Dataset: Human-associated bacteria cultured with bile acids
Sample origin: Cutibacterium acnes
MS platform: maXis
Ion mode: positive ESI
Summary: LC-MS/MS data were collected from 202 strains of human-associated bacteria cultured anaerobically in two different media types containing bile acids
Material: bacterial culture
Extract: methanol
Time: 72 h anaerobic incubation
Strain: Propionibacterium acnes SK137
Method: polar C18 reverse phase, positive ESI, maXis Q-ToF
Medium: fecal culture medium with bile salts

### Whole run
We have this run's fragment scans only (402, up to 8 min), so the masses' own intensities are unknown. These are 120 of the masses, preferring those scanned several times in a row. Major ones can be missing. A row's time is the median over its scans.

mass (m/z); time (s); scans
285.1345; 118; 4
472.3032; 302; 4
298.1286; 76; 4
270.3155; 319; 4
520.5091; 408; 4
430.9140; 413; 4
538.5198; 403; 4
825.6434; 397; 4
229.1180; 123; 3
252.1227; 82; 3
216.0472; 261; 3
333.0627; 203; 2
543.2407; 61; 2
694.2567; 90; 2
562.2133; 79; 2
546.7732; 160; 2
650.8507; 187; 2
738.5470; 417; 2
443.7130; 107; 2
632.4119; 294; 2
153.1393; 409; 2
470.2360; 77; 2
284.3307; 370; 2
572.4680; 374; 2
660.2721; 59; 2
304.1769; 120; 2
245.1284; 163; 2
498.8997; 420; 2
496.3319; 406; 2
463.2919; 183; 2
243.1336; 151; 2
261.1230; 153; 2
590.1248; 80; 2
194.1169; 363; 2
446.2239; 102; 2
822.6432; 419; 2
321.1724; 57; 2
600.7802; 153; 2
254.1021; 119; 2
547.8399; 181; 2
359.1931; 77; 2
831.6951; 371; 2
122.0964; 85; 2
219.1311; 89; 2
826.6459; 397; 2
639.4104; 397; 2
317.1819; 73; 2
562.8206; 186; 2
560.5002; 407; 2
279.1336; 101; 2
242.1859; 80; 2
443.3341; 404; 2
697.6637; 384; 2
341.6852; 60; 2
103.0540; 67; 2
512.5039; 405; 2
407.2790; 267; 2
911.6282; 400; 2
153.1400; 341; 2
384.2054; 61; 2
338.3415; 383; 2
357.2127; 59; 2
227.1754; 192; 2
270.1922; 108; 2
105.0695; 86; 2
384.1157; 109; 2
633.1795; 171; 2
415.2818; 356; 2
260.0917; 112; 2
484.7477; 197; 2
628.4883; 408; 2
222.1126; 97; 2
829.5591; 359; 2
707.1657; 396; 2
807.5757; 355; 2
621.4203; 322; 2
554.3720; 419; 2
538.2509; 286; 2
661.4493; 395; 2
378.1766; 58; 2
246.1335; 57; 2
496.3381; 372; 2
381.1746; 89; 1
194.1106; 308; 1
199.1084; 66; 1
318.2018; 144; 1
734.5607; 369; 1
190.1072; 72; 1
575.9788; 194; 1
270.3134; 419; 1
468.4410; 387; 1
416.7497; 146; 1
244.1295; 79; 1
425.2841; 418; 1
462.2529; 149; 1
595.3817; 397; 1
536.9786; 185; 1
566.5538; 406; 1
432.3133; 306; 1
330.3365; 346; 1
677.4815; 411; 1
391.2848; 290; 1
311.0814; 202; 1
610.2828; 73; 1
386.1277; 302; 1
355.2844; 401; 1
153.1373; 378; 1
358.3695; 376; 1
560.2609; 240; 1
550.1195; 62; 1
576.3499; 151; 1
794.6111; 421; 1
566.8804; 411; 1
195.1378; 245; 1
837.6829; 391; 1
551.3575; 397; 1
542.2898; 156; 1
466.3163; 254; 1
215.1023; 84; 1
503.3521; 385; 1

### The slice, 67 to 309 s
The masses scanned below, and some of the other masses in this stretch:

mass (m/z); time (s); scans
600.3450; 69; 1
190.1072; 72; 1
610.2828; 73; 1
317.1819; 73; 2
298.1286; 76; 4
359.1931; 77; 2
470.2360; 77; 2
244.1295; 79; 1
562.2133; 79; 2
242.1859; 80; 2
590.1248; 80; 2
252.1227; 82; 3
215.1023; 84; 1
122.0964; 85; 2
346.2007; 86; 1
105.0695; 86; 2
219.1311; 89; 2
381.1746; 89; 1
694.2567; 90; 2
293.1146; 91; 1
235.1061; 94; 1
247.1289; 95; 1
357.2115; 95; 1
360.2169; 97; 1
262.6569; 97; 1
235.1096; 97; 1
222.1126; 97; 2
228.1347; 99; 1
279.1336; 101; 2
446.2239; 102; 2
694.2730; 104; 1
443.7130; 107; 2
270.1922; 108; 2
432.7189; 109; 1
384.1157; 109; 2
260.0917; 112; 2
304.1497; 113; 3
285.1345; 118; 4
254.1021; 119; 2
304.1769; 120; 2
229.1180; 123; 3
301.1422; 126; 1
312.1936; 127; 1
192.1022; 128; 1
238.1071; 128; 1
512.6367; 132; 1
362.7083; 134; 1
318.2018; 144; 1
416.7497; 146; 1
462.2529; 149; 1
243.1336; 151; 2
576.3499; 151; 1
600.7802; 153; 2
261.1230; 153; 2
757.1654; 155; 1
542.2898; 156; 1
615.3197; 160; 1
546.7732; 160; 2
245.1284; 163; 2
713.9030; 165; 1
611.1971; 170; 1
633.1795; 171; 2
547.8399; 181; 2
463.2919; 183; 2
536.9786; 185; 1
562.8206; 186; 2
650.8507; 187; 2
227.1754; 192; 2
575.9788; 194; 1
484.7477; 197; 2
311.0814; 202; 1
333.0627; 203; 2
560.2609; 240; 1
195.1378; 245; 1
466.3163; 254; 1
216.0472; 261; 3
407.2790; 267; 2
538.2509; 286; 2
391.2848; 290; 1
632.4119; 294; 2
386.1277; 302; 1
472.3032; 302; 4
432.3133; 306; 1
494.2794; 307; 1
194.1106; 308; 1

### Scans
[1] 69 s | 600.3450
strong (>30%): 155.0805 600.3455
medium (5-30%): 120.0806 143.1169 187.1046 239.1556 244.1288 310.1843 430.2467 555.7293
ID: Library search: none. No confident formula. Small ions: 120.0806 C8H10N+. Often a marker: 120.0806 (phenylalanine immonium); isomers are possible.

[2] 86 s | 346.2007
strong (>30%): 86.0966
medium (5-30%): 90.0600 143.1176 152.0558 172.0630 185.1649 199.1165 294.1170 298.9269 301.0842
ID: Ion formula probably C20H28NO4+. Some main peaks are unassigned, so the spectrum may be mixed.

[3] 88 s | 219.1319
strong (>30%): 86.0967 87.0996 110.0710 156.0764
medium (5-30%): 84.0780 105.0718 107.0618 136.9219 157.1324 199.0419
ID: Possibly a dimer of the ion at 110.0710. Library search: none. No confident formula. Small ions: 110.0710 C5H8N3+. Often a marker: 110.0710 (histidine immonium); isomers are possible.

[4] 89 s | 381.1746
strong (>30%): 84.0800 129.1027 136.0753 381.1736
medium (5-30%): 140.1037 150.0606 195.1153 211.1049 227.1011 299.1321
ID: Likely formula C15H26N4O6 ([M+Na]+, ion C15H26N4NaO6+). Confidence 0.87. Likely class: Carboxylic acids and derivatives. This ion alone may not settle the call.
Peak assignments: m/z 381.1736 C15H26N4NaO6+ (precursor) | m/z 299.1321 C10H20N4NaO5+ (C5H6O lost) | m/z 227.1011 C8H16N2NaO4+ | m/z 136.0753 C8H10NO+ | m/z 129.1027 C6H13N2O+ | m/z 84.0800 C5H10N+

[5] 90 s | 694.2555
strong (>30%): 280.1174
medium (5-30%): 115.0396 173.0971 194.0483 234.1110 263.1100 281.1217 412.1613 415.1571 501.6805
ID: Ion formula probably C29H44NO18+. This scan alone may not settle the call. Confidence 0.78.
Peak assignments: m/z 412.1613 C19H26NO9+ | m/z 280.1174 C14H18NO5+ | m/z 173.0971 C12H13O+ | m/z 115.0396 C5H7O3+

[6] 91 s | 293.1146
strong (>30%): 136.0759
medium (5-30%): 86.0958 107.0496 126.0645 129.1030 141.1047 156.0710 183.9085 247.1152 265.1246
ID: Likely formula C14H16N2O5 ([M+H]+, ion C14H17N2O5+). This scan alone may not settle the call. Confidence 0.72.
Peak assignments: m/z 136.0759 C8H10NO+ | m/z 129.1030 C6H13N2O+ | m/z 107.0496 C7H7O+ | m/z 86.0958 C5H12N+

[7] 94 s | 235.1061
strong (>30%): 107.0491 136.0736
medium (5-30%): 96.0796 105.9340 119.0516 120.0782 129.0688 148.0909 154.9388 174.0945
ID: Composition C12H15N2O3+; not identified further. This scan alone may not settle the call. Some main peaks are unassigned, so the spectrum may be mixed.

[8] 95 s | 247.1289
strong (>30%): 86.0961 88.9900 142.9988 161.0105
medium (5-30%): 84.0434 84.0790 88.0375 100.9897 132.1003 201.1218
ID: Ion formula probably C10H19N2O5+.

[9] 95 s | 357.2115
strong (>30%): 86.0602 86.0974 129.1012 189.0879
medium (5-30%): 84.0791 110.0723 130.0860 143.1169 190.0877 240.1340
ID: Tentatively Ile-Pro-Gln, CCC(C)C(N)C(=O)N1CCCC1C(=O)NC(CCC(N)=O)C(=O)O or a related isomer (C16H28N4O5, [M+H]+). This scan alone may not settle the call. Confidence 0.50.
Chance of each structure for C16H28N4O5 [M+H]+: Ile-Pro-Gln, CCC(C)C(N)C(=O)N1CCCC1C(=O)NC(CCC(N)=O)C(=O)O: 0.28 | Leu-Pro-Gln, CC(C)CC(N)C(=O)N1CCCC1C(=O)NC(CCC(N)=O)C(=O)O: 0.14 | other: 0.58
Peak assignments: m/z 240.1340 C11H18N3O3+ | m/z 189.0879 C7H13N2O4+ | m/z 130.0860 C6H12NO2+ | m/z 86.0974 C5H12N+ | m/z 86.0602 C4H8NO+

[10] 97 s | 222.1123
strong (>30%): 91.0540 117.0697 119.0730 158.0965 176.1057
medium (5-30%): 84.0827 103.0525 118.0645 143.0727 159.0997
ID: Likely formula C12H15NO3 ([M+H]+, ion C12H16NO3+). Confidence 0.90.
Peak assignments: m/z 158.0965 C11H12N+ (CH2O2 + H2O lost) | m/z 143.0727 C10H9N+• | m/z 119.0730 C8H9N+• | m/z 118.0645 C8H8N+ | m/z 117.0697 C9H9+ | m/z 91.0540 C7H7+

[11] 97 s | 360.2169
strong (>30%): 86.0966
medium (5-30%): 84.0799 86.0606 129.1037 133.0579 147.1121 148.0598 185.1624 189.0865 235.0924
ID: Ion formula probably C21H30NO4+. Some main peaks are unassigned, so the spectrum may be mixed.

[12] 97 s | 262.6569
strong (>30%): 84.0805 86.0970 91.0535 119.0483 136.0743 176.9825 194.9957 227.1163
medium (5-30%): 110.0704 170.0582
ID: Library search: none. No confident formula.

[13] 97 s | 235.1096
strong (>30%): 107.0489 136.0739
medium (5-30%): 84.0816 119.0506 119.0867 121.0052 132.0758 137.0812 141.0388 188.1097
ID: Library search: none. No confident formula. Small ions: 84.0816 C5H10N+. Often a marker: 84.0816 (lysine or pipecolate immonium); isomers are possible.

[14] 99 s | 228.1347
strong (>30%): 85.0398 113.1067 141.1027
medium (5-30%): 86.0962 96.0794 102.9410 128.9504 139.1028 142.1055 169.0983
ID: Ion formula probably C10H18N3O3+. Confidence 0.52.
Peak assignments: m/z 141.1027 C7H13N2O+ (C3H5NO2 lost) | m/z 113.1067 C6H13N2+ | m/z 86.0962 C5H12N+ | m/z 85.0398 C3H5N2O+

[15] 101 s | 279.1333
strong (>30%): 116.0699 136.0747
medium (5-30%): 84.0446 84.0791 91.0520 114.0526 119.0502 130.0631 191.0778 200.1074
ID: Likely formula C14H18N2O4 ([M+H]+, ion C14H19N2O4+).

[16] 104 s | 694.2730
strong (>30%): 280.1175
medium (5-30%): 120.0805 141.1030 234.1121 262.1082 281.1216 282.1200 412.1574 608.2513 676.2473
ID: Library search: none. No confident formula. Small ions: 141.1030 C7H13N2O+, 120.0805 C8H10N+.

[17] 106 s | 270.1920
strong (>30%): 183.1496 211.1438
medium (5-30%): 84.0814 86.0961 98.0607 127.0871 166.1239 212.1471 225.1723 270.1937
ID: Tentatively cyclo(L-Leu-Arg), CC(C)CC1NC(=O)C(CCCNC(=N)N)NC1=O or a related isomer (C12H23N5O2, [M+H]+). Confidence 0.52. Likely class: Carboxylic acids and derivatives.
Chance of each structure for C12H23N5O2 [M+H]+: cyclo(L-Leu-Arg), CC(C)CC1NC(=O)C(CCCNC(=N)N)NC1=O: 0.44 | CCC(C)C1NC(=O)C(CCCNC(=N)N)NC1=O (in silico): 0.07 | other: 0.49
Peak assignments: m/z 270.1937 C12H24N5O2+ (precursor) | m/z 225.1723 C11H21N4O+ (CH3NO lost) | m/z 211.1438 C11H19N2O2+ (CH5N3 lost) | m/z 183.1496 C10H19N2O+ (C2H5N3O lost) | m/z 127.0871 C6H11N2O+ | m/z 98.0607 C5H8NO+ | m/z 86.0961 C5H12N+ | m/z 84.0814 C5H10N+

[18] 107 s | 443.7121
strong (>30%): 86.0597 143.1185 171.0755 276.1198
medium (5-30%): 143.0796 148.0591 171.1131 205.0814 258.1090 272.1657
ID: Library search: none. No confident formula. Small ions: 143.1185 C7H15N2O+, 86.0597 C4H8NO+.

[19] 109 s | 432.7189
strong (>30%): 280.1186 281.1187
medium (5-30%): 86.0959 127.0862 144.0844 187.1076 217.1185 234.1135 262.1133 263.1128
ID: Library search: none. No confident formula. Small ions: 86.0959 C5H12N+. Often a marker: 86.0959 (leucine or isoleucine immonium); isomers are possible.

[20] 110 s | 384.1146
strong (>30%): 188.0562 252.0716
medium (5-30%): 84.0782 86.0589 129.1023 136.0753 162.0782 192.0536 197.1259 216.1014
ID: [M+H]+ of C14H17N5O8; best candidate, uncertain: S-N6-succinyladenosine, O=C(O)CC(Nc1ncnc2c1ncn2C1OC(CO)C(O)C1O)C(=O)O. Confidence 0.52.
Chance of each structure for C14H17N5O8 [M+H]+: S-N6-succinyladenosine, O=C(O)CC(Nc1ncnc2c1ncn2C1OC(CO)C(O)C1O)C(=O)O: 0.52 | other: 0.48
Peak assignments: m/z 192.0536 C9H8N2O3+• | m/z 162.0782 C7H8N5+ | m/z 136.0753 C8H10NO+ | m/z 129.1023 C6H13N2O+

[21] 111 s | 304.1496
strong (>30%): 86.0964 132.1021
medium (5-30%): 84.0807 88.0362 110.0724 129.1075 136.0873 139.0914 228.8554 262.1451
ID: Likely formula C12H21N3O6 ([M+H]+, ion C12H22N3O6+). This scan alone may not settle the call. Confidence 0.91.
Chance of each structure for C12H21N3O6 [M+H]+: Asp-Gly-Leu, CC(C)CC(NC(=O)CNC(=O)C(N)CC(=O)O)C(=O)O: 0.08 | Asp-Gly-Ile, CCC(C)C(NC(=O)CNC(=O)C(N)CC(=O)O)C(=O)O: 0.03 | Gly-Asp-Ile, CCC(C)C(NC(=O)C(CC(=O)O)NC(=O)CN)C(=O)O: 0.03 | other: 0.86
Peak assignments: m/z 136.0873 C7H10N3+ | m/z 132.1021 C6H14NO2+ | m/z 86.0964 C5H12N+ | m/z 84.0807 C5H10N+

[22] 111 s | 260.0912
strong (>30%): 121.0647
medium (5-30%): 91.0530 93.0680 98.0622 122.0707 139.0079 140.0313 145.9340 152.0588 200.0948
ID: Ion formula probably C14H14NO4+. Confidence 0.61.
Peak assignments: m/z 121.0647 C8H9O+

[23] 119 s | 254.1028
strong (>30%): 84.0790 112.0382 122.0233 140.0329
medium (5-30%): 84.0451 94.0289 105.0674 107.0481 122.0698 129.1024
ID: Ion formula probably C12H16NO5+. This scan alone may not settle the call.

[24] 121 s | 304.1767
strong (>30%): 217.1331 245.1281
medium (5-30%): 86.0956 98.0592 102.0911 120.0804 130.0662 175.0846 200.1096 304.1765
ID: Ion formula probably C15H22N5O2+. Confidence 0.63.
Chance of each structure for C15H21N5O2 [M+H]+: N=C(N)NCCCC1NC(=O)C(Cc2ccccc2)NC1=O: 0.37 | other: 0.63
Peak assignments: m/z 304.1765 C15H22N5O2+ (precursor) | m/z 245.1281 C14H17N2O2+ (CH5N3 lost) | m/z 217.1331 C13H17N2O+ (C2H5N3O lost) | m/z 175.0846 C8H9N5+• | m/z 120.0804 C8H10N+ | m/z 102.0911 C5H12NO+ | m/z 98.0592 C5H8NO+ | m/z 86.0956 C5H12N+

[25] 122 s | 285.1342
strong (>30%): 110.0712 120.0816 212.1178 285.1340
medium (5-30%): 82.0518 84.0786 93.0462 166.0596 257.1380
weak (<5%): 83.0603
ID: Tentatively CYCLO(-HIS-PHE), O=C1NC(Cc2cnc[nH]2)C(=O)NC1Cc1ccccc1 or a related isomer (C15H16N4O2, [M+H]+). Confidence 0.67. Likely class: Carboxylic acids and derivatives.
Peak assignments: m/z 285.1340 C15H17N4O2+ (precursor) | m/z 212.1178 C13H14N3+ (C2H3NO2 lost) | m/z 120.0816 C8H10N+ | m/z 110.0712 C5H8N3+ | m/z 83.0603 C4H7N2+

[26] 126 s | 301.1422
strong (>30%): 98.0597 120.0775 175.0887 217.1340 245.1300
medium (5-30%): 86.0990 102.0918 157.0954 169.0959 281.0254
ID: Ion formula probably C18H21O4+. Possibly formed in the source. Some main peaks are unassigned, so the spectrum may be mixed.

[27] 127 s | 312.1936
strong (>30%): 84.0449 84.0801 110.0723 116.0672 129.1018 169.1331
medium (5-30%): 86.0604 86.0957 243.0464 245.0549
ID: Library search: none. No confident formula. Small ions: 86.0957 C5H12N+, 86.0604 C4H8NO+, 84.0801 C5H10N+, 84.0449 C4H6NO+. Often a marker: 86.0957 (leucine or isoleucine immonium), 84.0801 (lysine or pipecolate immonium), 84.0449 (glutamate or glutamine fragment); isomers are possible.

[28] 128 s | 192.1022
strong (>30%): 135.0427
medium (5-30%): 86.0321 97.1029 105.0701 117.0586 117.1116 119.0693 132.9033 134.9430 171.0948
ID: Composition C11H14NO2+; not identified further. This scan alone may not settle the call.

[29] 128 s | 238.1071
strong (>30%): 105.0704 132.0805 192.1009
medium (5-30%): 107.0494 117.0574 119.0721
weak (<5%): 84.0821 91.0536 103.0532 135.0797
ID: Tentatively 2-[(2-methoxyacetyl)amino]-3-phenylpropanoic acid, COCC(=O)NC(Cc1ccccc1)C(=O)O or a related isomer (C12H15NO4, [M+H]+). Confidence 0.51. Likely class: Carboxylic acids and derivatives.
Chance of each structure for C12H15NO4 [M+H]+: 2-[(2-methoxyacetyl)amino]-3-phenylpropanoic acid, COCC(=O)NC(Cc1ccccc1)C(=O)O: 0.34 | N-lactoyl-phenylalanine, CC(O)C(=O)NC(Cc1ccccc1)C(=O)O: 0.05 | other: 0.61
Peak assignments: m/z 135.0797 C9H11O+ | m/z 132.0805 C9H10N+ | m/z 117.0574 C8H7N+• | m/z 107.0494 C7H7O+ | m/z 105.0704 C8H9+ | m/z 91.0536 C7H7+

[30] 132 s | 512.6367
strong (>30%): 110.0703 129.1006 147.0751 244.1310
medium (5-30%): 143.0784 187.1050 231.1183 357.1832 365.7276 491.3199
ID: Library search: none. No confident formula.

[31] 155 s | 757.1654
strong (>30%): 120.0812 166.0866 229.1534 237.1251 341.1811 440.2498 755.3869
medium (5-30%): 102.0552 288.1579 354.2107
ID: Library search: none. No confident formula. Small ions: 120.0812 C8H10N+, 102.0552 C4H8NO2+. Often a marker: 120.0812 (phenylalanine immonium); isomers are possible.

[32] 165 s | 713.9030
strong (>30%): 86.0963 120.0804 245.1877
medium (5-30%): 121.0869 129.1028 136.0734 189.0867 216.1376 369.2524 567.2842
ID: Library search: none. No confident formula. Small ions: 129.1028 C6H13N2O+, 120.0804 C8H10N+, 86.0963 C5H12N+. Often a marker: 120.0804 (phenylalanine immonium), 86.0963 (leucine or isoleucine immonium); isomers are possible.

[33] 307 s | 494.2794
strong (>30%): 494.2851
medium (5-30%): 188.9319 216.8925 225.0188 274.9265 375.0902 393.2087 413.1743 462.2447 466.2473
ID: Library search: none. No confident formula. Neutral losses: C2H4 to 466.2473.

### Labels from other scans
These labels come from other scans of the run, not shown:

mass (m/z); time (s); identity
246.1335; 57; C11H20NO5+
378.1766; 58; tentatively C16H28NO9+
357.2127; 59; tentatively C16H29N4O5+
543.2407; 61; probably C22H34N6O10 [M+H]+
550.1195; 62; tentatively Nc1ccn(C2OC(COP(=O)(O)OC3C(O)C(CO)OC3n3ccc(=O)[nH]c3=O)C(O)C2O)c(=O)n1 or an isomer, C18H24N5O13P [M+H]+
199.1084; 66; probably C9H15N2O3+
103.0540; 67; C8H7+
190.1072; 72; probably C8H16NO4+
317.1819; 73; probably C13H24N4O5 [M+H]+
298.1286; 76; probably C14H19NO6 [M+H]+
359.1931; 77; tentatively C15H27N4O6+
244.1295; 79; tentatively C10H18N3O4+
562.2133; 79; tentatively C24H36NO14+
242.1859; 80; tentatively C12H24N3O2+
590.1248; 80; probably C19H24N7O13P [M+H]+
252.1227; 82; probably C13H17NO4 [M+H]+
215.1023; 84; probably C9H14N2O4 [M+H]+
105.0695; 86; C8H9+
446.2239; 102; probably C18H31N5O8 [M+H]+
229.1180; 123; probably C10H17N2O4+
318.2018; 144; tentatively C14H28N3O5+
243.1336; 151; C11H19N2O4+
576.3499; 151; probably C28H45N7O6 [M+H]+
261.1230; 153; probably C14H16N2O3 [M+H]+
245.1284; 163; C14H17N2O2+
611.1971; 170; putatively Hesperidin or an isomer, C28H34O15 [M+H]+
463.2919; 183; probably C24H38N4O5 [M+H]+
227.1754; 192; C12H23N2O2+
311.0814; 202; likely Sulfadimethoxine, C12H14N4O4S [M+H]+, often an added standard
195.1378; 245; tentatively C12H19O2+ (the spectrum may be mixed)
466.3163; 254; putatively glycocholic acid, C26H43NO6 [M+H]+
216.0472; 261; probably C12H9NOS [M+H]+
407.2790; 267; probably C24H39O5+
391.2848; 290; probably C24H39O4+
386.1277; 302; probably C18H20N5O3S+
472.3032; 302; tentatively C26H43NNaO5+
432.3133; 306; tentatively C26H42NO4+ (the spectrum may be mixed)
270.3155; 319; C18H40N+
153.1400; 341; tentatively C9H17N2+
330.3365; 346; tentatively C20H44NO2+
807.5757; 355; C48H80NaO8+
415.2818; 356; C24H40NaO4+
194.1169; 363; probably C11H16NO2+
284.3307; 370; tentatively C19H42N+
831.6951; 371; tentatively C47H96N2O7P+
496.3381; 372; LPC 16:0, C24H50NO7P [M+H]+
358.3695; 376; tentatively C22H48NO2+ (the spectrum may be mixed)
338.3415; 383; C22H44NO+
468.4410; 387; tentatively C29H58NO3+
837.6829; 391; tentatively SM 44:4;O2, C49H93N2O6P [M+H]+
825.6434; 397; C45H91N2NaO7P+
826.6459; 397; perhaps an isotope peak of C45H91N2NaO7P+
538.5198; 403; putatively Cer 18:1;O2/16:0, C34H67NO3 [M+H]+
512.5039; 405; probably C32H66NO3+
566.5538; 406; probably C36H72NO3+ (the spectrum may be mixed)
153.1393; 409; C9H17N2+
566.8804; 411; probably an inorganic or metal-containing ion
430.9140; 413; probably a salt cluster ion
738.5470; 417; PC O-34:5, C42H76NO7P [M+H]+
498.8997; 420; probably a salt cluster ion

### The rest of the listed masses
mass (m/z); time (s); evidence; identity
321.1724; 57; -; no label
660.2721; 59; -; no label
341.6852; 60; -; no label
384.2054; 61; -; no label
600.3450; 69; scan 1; no label
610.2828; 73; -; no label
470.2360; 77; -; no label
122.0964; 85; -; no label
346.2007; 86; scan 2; tentatively C20H28NO4+ (the spectrum may be mixed)
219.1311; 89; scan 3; no label
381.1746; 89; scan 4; probably C15H26N4O6 [M+Na]+
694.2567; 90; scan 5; tentatively C29H44NO18+
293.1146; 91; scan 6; probably C14H16N2O5 [M+H]+
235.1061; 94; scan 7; probably C12H15N2O3+ (the spectrum may be mixed)
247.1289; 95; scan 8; tentatively C10H19N2O5+
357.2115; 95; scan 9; tentatively Ile-Pro-Gln or an isomer, C16H28N4O5 [M+H]+
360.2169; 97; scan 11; tentatively C21H30NO4+ (the spectrum may be mixed)
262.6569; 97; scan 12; no label
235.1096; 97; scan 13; no label
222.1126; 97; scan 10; probably C12H15NO3 [M+H]+
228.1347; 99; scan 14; tentatively C10H18N3O3+
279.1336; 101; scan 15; probably C14H18N2O4 [M+H]+
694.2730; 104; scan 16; no label
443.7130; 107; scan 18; no label
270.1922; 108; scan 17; tentatively cyclo(L-Leu-Arg) or an isomer, C12H23N5O2 [M+H]+
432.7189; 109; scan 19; no label
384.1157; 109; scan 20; tentatively S-N6-succinyladenosine, C14H17N5O8 [M+H]+
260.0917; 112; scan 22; tentatively C14H14NO4+
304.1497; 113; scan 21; probably C12H21N3O6 [M+H]+
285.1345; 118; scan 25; tentatively CYCLO(-HIS-PHE) or an isomer, C15H16N4O2 [M+H]+
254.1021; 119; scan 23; tentatively C12H16NO5+
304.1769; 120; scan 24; tentatively C15H22N5O2+
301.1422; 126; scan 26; tentatively C18H21O4+ (the spectrum may be mixed)
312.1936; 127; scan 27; no label
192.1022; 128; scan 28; probably C11H14NO2+
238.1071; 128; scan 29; tentatively 2-[(2-methoxyacetyl)amino]-3-phenylpropanoic acid or an isomer, C12H15NO4 [M+H]+
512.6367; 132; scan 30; no label
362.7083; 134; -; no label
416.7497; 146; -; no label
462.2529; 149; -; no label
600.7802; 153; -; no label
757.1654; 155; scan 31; no label
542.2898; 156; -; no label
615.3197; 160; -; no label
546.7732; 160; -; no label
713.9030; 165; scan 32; no label
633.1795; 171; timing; probably [M+Na]+ of the molecule that gives 611.1971 (putatively Hesperidin or an isomer)
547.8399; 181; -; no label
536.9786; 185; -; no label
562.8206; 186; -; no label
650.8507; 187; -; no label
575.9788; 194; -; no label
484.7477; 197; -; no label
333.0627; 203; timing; probably [M+Na]+ of the molecule that gives 311.0814 (likely Sulfadimethoxine), often an added standard
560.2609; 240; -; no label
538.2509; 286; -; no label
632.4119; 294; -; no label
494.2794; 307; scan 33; no label
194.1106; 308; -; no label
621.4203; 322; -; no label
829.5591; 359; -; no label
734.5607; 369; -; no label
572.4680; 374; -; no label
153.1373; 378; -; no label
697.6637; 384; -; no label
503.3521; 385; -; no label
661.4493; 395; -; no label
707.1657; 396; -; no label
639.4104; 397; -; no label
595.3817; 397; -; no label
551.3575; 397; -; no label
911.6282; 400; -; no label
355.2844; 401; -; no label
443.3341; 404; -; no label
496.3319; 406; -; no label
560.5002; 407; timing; probably [M+Na]+ of the molecule that gives 538.5198 (putatively Cer 18:1;O2/16:0)
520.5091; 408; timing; probably [M+H-H2O]+ of the molecule that gives 538.5198 (putatively Cer 18:1;O2/16:0)
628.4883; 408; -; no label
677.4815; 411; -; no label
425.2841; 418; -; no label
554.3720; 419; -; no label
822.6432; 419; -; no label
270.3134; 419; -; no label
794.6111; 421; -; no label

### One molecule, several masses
- At 170 s, 2 masses probably come from one molecule, putatively Hesperidin or an isomer (C28H34O15): 611.1971 [M+H]+ and 633.1795 [M+Na]+.
- At 202 s, 2 masses probably come from one molecule, likely Sulfadimethoxine (C12H14N4O4S), often an added standard: 311.0814 [M+H]+ and 333.0627 [M+Na]+.
- At 403 s, 3 masses probably come from one molecule, putatively Cer 18:1;O2/16:0 (C34H67NO3): 538.5198 [M+H]+, 560.5002 [M+Na]+ and 520.5091 [M+H-H2O]+.